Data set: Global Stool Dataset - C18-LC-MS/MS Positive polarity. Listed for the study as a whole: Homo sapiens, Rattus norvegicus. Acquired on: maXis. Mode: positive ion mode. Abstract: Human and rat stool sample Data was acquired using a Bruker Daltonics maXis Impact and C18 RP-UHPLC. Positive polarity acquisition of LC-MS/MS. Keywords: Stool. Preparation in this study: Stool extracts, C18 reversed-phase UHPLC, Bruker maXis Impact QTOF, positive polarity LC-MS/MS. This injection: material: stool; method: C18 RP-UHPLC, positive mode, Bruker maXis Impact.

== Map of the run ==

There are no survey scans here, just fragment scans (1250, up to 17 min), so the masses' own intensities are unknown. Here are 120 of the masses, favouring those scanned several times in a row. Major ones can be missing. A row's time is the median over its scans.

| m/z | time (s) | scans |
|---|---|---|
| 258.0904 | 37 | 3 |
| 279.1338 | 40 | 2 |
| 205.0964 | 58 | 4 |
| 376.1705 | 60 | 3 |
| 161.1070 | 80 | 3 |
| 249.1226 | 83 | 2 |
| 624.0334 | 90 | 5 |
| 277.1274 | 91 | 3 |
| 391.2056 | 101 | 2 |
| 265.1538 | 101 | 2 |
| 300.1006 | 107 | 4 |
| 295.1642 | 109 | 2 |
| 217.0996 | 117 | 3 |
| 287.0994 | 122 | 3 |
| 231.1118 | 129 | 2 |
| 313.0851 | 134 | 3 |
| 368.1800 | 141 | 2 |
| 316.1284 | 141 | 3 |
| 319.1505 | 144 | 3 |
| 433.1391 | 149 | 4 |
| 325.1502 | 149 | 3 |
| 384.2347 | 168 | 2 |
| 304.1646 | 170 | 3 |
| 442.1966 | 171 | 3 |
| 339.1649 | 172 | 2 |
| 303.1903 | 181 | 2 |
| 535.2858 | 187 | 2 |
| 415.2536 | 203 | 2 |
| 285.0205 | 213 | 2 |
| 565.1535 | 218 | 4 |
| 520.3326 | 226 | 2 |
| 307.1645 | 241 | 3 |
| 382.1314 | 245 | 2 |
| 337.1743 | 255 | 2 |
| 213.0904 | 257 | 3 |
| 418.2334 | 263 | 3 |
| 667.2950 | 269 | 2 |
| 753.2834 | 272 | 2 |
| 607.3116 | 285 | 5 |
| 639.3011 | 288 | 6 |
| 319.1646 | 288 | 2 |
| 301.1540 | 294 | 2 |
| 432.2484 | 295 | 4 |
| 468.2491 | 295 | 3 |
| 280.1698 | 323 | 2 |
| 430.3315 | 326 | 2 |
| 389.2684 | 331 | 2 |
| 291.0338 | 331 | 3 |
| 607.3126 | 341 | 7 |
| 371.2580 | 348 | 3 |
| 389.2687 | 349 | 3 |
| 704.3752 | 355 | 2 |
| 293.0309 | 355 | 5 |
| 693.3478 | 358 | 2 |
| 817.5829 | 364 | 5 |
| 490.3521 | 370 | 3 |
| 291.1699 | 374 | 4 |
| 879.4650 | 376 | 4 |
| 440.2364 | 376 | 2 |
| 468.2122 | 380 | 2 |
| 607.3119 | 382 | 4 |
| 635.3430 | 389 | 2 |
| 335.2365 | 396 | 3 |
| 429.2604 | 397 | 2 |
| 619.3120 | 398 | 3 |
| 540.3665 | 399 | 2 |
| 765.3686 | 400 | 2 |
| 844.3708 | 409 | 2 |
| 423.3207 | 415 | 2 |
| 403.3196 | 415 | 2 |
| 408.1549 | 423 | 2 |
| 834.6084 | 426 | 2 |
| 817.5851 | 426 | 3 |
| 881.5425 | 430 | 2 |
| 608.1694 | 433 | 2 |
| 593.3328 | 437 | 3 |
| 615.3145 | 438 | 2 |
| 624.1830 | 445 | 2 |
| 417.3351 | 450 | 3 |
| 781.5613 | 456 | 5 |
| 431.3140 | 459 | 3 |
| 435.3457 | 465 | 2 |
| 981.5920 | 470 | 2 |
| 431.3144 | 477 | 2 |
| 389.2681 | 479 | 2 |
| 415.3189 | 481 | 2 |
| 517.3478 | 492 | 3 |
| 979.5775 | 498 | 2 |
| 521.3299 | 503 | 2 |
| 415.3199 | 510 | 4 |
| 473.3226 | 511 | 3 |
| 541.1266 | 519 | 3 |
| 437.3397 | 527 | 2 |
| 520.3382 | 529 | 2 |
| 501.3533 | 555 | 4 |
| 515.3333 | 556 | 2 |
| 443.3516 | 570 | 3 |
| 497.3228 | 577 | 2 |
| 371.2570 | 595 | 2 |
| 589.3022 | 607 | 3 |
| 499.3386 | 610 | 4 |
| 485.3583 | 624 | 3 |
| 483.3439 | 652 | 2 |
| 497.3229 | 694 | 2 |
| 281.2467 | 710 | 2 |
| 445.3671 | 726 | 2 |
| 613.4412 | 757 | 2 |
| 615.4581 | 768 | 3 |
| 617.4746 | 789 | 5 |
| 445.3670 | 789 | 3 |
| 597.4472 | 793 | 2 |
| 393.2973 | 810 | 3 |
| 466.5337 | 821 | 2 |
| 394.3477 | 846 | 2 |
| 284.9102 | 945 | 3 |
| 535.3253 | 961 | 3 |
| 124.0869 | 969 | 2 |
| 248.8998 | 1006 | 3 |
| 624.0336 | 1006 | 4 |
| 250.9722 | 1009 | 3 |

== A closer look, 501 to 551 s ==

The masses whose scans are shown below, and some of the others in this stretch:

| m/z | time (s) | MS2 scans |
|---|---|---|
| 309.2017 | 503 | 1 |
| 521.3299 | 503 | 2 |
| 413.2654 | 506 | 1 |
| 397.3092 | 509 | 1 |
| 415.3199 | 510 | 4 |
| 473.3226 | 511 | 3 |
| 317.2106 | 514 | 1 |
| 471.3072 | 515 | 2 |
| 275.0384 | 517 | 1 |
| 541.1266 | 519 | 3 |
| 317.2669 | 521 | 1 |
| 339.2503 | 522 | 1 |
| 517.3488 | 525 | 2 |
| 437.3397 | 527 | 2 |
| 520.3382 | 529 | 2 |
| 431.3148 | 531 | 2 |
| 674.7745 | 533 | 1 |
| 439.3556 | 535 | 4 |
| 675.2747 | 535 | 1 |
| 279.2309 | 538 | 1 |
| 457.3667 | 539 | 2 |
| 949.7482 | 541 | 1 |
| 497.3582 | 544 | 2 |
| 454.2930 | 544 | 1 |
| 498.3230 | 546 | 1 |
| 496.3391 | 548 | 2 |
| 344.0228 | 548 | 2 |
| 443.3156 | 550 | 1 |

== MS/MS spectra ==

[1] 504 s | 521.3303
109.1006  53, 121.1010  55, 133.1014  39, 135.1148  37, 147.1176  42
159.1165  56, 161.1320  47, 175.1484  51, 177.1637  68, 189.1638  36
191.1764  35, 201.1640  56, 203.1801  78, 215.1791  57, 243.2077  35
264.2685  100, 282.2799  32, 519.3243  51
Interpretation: By mass alone: 161.1320 C12H17+, 159.1165 C12H15+, 133.1014 C10H13+, 121.1010 C9H13+, 109.1006 C8H13+.

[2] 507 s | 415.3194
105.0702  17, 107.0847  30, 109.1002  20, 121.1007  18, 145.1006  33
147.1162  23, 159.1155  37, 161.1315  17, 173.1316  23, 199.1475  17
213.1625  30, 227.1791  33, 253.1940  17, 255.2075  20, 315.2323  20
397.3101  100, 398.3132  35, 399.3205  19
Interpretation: [M+H-2H2O]+, C27H46O5, CC(CCCC(C)C1CCC2C3C(O)CC4CC(O)CCC4(C)C3CC(O)C12C)C(=O)O, trihydroxycholestanoic acid [level 2]. Belongs to Lipids and lipid-like molecules / Steroids and steroid derivatives.
Peak assignments:
105.0702 C8H9+
107.0847 C8H11+
109.1002 C8H13+
121.1007 C9H13+
145.1006 C11H13+
147.1162 C11H15+
159.1155 C12H15+
161.1315 C12H17+
173.1316 C13H17+
199.1475 C15H19+
213.1625 C16H21+
227.1791 C17H23+
253.1940 C19H25+
315.2323 C21H31O2+
397.3101 C27H41O2+ loss of H2O

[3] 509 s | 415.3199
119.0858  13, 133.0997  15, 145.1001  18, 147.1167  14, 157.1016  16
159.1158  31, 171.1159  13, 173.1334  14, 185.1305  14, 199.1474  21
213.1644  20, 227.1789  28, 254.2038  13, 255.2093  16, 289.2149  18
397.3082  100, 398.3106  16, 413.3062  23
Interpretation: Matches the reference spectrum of trihydroxycholestanoic acid. Formula C27H46O5, ion [M+H-2H2O]+, structure CC(CCCC(C)C1CCC2C3C(O)CC4CC(O)CCC4(C)C3CC(O)C12C)C(=O)O.
Peak assignments:
119.0858 C9H11+
133.0997 C10H13+
145.1001 C11H13+
147.1167 C11H15+
157.1016 C12H13+
159.1158 C12H15+
171.1159 C13H15+
199.1474 C15H19+
213.1644 C16H21+
227.1789 C17H23+
254.2038 C19H26+•
255.2093 C19H27+
289.2149 C19H29O2+
397.3082 C27H41O2+ loss of H2O

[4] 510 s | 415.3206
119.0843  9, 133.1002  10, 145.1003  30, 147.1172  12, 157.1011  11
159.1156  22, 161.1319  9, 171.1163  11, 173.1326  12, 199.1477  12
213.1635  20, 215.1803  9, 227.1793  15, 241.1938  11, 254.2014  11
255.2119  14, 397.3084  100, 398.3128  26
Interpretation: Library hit: trihydroxycholestanoic acid; C27H46O5; [M+H-2H2O]+; CC(CCCC(C)C1CCC2C3C(O)CC4CC(O)CCC4(C)C3CC(O)C12C)C(=O)O.
Peak assignments:
119.0843 C9H11+
133.1002 C10H13+
145.1003 C11H13+
147.1172 C11H15+
157.1011 C12H13+
159.1156 C12H15+
161.1319 C12H17+
171.1163 C13H15+
173.1326 C13H17+
199.1477 C15H19+
213.1635 C16H21+
215.1803 C16H23+
227.1793 C17H23+
241.1938 C18H25+
254.2014 C19H26+•
397.3084 C27H41O2+ loss of H2O

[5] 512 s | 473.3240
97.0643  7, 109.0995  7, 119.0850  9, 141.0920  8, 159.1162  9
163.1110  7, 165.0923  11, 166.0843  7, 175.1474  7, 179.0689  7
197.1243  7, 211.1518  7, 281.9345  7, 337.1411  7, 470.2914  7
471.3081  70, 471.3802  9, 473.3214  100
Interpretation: Ion formula probably C27H46NaO5+. This ion alone may not settle the call.

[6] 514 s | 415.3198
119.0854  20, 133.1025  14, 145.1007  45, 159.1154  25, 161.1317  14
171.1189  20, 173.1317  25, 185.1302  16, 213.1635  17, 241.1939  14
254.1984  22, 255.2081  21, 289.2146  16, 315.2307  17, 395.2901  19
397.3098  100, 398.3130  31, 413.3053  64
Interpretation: Ion formula C27H43O3+; adduct and structure open. Confidence 1.00. Likely class: Steroids and steroid derivatives.
Peak assignments:
119.0854 C9H11+
145.1007 C11H13+
159.1154 C12H15+
161.1317 C12H17+
173.1317 C13H17+
213.1635 C16H21+
241.1939 C18H25+
255.2081 C19H27+
289.2146 C19H29O2+
315.2307 C21H31O2+
397.3098 C27H41O2+ loss of H2O

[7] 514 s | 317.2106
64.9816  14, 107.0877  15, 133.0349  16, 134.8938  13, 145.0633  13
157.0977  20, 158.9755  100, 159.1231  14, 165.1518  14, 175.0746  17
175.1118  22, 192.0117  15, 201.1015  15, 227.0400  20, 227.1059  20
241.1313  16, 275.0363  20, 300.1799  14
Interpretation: Ion formula probably C20H29O3+. Some main peaks are unassigned, so the spectrum may be mixed.

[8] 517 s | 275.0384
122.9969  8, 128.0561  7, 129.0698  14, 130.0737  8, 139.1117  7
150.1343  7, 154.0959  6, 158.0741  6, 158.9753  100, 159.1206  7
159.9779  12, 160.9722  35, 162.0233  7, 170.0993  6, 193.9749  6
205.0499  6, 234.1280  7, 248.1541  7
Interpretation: Ion formula probably C16H13Cl2+. Confidence 0.84.
Peak assignments:
129.0698 C10H9+
158.9753 C7H5Cl2+

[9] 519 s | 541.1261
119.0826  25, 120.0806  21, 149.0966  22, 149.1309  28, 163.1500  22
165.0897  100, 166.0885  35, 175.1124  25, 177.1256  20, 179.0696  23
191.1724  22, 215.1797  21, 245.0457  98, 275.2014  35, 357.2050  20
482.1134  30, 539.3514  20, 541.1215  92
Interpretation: By mass alone: 149.0966 C10H13O+, 120.0806 C8H10N+. Commonly read as 120.0806 (phenylalanine immonium), though other structures fit.

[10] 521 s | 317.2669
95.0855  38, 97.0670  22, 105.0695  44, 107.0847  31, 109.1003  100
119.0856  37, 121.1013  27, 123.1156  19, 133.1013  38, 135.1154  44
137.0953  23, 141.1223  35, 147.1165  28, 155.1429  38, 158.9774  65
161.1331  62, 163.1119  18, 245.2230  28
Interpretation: By mass alone: 109.1003 C8H13+, 107.0847 C8H11+, 105.0695 C8H9+, 95.0855 C7H11+.

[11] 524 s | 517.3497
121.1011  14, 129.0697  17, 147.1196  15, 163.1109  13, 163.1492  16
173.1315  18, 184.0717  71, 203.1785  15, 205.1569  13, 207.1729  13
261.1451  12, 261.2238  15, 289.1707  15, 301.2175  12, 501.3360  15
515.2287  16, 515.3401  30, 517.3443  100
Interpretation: By mass alone: 173.1315 C13H17+, 129.0697 C10H9+, 121.1011 C9H13+.

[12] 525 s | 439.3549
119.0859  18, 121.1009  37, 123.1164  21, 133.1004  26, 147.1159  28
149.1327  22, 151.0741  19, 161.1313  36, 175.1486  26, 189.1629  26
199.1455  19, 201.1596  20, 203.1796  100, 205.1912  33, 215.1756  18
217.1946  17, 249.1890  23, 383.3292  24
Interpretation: Ion formula C30H47O2+; adduct and structure open. Confidence 0.93.
Peak assignments:
119.0859 C9H11+
121.1009 C9H13+
123.1164 C9H15+
133.1004 C10H13+
147.1159 C11H15+
149.1327 C11H17+
151.0741 C9H11O2+
161.1313 C12H17+
175.1486 C13H19+
189.1629 C14H21+
203.1796 C15H23+
217.1946 C16H25+
383.3292 C27H43O+ loss of C3H4O

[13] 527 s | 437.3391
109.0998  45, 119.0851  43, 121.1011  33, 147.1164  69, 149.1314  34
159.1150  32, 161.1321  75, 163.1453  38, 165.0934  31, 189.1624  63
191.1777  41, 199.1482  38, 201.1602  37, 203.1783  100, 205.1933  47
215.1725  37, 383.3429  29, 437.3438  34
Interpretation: Ion formula probably C30H45O2+. Confidence 0.87.
Peak assignments:
109.0998 C8H13+
119.0851 C9H11+
121.1011 C9H13+
147.1164 C11H15+
149.1314 C11H17+
161.1321 C12H17+
189.1624 C14H21+
191.1777 C14H23+
199.1482 C15H19+
203.1783 C15H23+
205.1933 C15H25+
437.3438 C30H45O2+ precursor

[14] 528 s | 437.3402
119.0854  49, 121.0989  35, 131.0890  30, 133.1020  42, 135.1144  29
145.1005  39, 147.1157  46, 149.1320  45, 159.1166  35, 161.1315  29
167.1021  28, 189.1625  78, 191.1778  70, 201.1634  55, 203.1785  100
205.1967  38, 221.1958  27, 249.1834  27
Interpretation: Ion formula C30H45O2+; adduct and structure open. Confidence 1.00. Likely class: Prenol lipids.
Peak assignments:
119.0854 C9H11+
145.1005 C11H13+
147.1157 C11H15+
149.1320 C11H17+
159.1166 C12H15+
161.1315 C12H17+
189.1625 C14H21+
191.1778 C14H23+
201.1634 C15H21+
203.1785 C15H23+
249.1834 C16H25O2+

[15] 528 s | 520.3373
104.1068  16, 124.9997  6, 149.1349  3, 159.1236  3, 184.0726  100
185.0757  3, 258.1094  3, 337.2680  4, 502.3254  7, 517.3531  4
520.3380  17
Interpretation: Fragments are those of a lysophosphatidylcholine. Mass fits LPC 18:2, C26H50NO7P, as [M+H]+.
Peak assignments:
104.1068 C5H14NO+
124.9997 C2H6O4P+
184.0726 C5H15NO4P+
502.3254 C26H49NO6P+ loss of H2O
520.3380 C26H51NO7P+ precursor

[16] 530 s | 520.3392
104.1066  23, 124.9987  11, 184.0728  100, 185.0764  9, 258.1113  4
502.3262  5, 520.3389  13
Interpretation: Fragments are those of a lysophosphatidylcholine. Mass fits LPC 18:2, C26H50NO7P, as [M+H]+. Double-bond position and branching are not determined.
Peak assignments:
104.1066 C5H14NO+
124.9987 C2H6O4P+
184.0728 C5H15NO4P+
502.3262 C26H49NO6P+ loss of H2O
520.3389 C26H51NO7P+ precursor

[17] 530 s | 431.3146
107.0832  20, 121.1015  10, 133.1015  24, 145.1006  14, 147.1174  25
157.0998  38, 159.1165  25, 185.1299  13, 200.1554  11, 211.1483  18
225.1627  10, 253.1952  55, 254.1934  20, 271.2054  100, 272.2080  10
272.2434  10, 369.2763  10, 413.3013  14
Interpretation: Likely formula C27H42O4 ([M+H]+, ion C27H43O4+). Confidence 0.93. Likely class: Steroids and steroid derivatives.
Peak assignments:
121.1015 C9H13+
133.1015 C10H13+
145.1006 C11H13+
147.1174 C11H15+
157.0998 C12H13+
159.1165 C12H15+
200.1554 C15H20+•
211.1483 C16H19+
225.1627 C17H21+
253.1952 C19H25+
271.2054 C19H27O+
369.2763 C25H37O2+ loss of C2H6O2
413.3013 C27H41O3+ loss of H2O

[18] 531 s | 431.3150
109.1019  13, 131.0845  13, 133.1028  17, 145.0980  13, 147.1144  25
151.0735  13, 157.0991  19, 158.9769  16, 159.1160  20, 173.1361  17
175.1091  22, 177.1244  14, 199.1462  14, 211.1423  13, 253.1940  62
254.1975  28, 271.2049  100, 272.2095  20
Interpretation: Ion formula C27H43O4+; adduct and structure open. Some main peaks are unassigned, so the spectrum may be mixed.

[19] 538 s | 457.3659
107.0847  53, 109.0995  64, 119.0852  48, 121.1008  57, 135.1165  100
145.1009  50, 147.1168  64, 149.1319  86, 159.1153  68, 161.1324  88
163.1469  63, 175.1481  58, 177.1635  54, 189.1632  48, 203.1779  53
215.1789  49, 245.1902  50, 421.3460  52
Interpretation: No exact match. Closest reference: Soyaspongenol C, CC1(C)C=CC2(C)CCC3(C)C(=CCC4C5(C)CCC(O)C(C)(CO)C5CCC43C)C2C1 ([M+H]+ 441.3727), shifted by +15.9949 (+O). So [M+H]+ of C30H48O3. Suggests an extra oxygen (hydroxylated or oxidized form). The formula is firmer than the structure.
Peak assignments:
107.0847 C8H11+
119.0852 C9H11+
121.1008 C9H13+
135.1165 C10H15+
145.1009 C11H13+
147.1168 C11H15+
149.1319 C11H17+
159.1153 C12H15+
161.1324 C12H17+
163.1469 C12H19+
175.1481 C13H19+
177.1635 C13H21+
189.1632 C14H21+
203.1779 C15H23+
215.1789 C16H23+
245.1902 C17H25O+

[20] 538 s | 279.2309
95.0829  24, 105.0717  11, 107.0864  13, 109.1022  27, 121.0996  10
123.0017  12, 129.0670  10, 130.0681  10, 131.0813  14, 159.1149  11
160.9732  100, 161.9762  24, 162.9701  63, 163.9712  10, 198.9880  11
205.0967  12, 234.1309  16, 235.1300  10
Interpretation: Ion formula probably C18H31O2+. Some main peaks are unassigned, so the spectrum may be mixed.

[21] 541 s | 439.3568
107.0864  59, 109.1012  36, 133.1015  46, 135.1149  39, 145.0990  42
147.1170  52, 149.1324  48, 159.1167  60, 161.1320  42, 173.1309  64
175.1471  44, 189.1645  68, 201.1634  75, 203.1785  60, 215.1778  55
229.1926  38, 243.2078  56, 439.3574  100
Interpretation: Comes out with scan 19, and the two masses fit one molecule, C30H48O3, as [M+H]+ there and [M+H-H2O]+ here. That would make the ion C30H47O2+.
Peak assignments:
109.1012 C8H13+
133.1015 C10H13+
147.1170 C11H15+
149.1324 C11H17+
159.1167 C12H15+
161.1320 C12H17+
173.1309 C13H17+
175.1471 C13H19+
189.1645 C14H21+
201.1634 C15H21+
203.1785 C15H23+
215.1778 C16H23+
439.3574 C30H47O2+ precursor

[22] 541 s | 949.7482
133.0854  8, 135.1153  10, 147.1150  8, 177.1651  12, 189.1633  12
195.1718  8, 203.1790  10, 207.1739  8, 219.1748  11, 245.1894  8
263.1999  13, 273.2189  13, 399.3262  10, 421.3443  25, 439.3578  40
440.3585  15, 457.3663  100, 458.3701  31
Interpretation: Ion formula probably C60H101O8+. Confidence 0.75.
Peak assignments:
135.1153 C10H15+
189.1633 C14H21+
203.1790 C15H23+
207.1739 C14H23O+
219.1748 C15H23O+
245.1894 C17H25O+
263.1999 C17H27O2+
273.2189 C19H29O+
399.3262 C27H43O2+
421.3443 C30H45O+
439.3578 C30H47O2+
457.3663 C30H49O3+

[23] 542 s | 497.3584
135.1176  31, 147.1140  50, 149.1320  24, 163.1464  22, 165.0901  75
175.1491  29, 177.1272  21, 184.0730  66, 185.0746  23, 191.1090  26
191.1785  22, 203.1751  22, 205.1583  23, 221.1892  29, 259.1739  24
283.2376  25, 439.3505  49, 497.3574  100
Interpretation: By mass alone: 149.1320 C11H17+.

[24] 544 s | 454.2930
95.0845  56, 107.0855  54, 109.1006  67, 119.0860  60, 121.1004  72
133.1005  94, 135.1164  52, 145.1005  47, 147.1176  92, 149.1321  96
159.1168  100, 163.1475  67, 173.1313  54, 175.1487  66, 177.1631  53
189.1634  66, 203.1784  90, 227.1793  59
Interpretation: Lipid: LPE 16:0 (C21H44NO7P, [M+H]+).
Peak assignments:
95.0845 C7H11+
107.0855 C8H11+
109.1006 C8H13+
119.0860 C9H11+
121.1004 C9H13+
133.1005 C10H13+
135.1164 C10H15+
145.1005 C11H13+
149.1321 C11H17+
159.1168 C12H15+
163.1475 C12H19+
173.1313 C13H17+
175.1487 C13H19+
177.1631 C13H21+
189.1634 C14H21+
203.1784 C15H23+
227.1793 C17H23+

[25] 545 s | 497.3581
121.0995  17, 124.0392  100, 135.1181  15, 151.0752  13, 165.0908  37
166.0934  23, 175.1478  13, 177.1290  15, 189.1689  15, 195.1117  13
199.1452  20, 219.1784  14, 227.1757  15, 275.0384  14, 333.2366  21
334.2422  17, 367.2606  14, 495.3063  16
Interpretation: Ion formula probably C27H49N2O6+. Confidence 0.55.
Peak assignments:
124.0392 C6H6NO2+
151.0752 C9H11O2+
165.0908 C10H13O2+
175.1478 C13H19+
195.1117 C10H15N2O2+
227.1757 C12H23N2O2+
333.2366 C16H33N2O5+

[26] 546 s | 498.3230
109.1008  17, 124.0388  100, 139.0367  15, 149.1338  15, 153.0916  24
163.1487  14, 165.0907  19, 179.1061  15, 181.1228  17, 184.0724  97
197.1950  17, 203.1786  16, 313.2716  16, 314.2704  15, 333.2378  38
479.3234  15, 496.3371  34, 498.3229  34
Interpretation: By mass alone: 163.1487 C12H19+, 153.0916 C9H13O2+, 109.1008 C8H13+.

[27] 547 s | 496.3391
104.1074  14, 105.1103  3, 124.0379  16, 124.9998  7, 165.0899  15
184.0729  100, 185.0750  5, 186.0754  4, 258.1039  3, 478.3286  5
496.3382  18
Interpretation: Lipid: LPC 16:0 (C24H50NO7P, [M+H]+).
Peak assignments:
104.1074 C5H14NO+
124.0379 C6H6NO2+
124.9998 C2H6O4P+
165.0899 C10H13O2+
184.0729 C5H15NO4P+
478.3286 C24H49NO6P+ loss of H2O
496.3382 C24H51NO7P+ precursor

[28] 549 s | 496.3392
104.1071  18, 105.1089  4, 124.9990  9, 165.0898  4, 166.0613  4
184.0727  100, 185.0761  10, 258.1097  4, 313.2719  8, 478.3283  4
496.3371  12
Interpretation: Level 3: LPC 16:0 | C24H50NO7P | [M+H]+. Branching and the place of the chain on the backbone are not determined.
Peak assignments:
104.1071 C5H14NO+
124.9990 C2H6O4P+
184.0727 C5H15NO4P+
313.2719 C19H37O3+
478.3283 C24H49NO6P+ loss of H2O
496.3371 C24H51NO7P+ precursor

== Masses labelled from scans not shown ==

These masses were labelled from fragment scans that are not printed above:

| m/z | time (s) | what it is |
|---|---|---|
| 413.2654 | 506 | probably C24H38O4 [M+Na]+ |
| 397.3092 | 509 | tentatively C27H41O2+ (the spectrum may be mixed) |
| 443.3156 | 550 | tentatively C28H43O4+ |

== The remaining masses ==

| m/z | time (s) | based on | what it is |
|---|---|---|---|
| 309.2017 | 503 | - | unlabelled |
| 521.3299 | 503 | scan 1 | unlabelled |
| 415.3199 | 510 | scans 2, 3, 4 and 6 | putatively trihydroxycholestanoic acid, C27H46O5 [M+H-2H2O]+ |
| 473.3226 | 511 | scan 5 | tentatively C27H46NaO5+ |
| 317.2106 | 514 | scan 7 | tentatively C20H29O3+ (the spectrum may be mixed) |
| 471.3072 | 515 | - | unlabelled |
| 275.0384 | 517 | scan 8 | tentatively C16H13Cl2+ |
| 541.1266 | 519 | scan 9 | unlabelled |
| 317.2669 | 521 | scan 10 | unlabelled |
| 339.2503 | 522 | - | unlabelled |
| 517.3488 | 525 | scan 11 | unlabelled |
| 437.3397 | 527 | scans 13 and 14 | tentatively C30H45O2+ |
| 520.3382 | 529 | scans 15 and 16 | LPC 18:2, C26H50NO7P [M+H]+ |
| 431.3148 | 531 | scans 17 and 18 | probably C27H42O4 [M+H]+ |
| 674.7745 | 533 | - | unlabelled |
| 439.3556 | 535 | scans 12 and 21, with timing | probably [M+H-H2O]+ of the molecule that gives 457.3667 (C30H48O3) |
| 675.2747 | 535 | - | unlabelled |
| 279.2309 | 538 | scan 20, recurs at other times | tentatively C18H31O2+ (the spectrum may be mixed) (perhaps background, or a peak's tail) |
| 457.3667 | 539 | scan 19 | probably C30H48O3 [M+H]+ |
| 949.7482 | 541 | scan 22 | tentatively C60H101O8+ |
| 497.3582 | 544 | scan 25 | tentatively C27H49N2O6+ |
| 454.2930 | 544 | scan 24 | LPE 16:0, C21H44NO7P [M+H]+ |
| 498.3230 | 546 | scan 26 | unlabelled |
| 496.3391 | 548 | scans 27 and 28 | LPC 16:0, C24H50NO7P [M+H]+ |
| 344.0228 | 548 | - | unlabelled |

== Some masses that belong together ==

- At 539 s, 2 masses probably come from one molecule, C30H48O3: 457.3667 [M+H]+ and 439.3556 [M+H-H2O]+.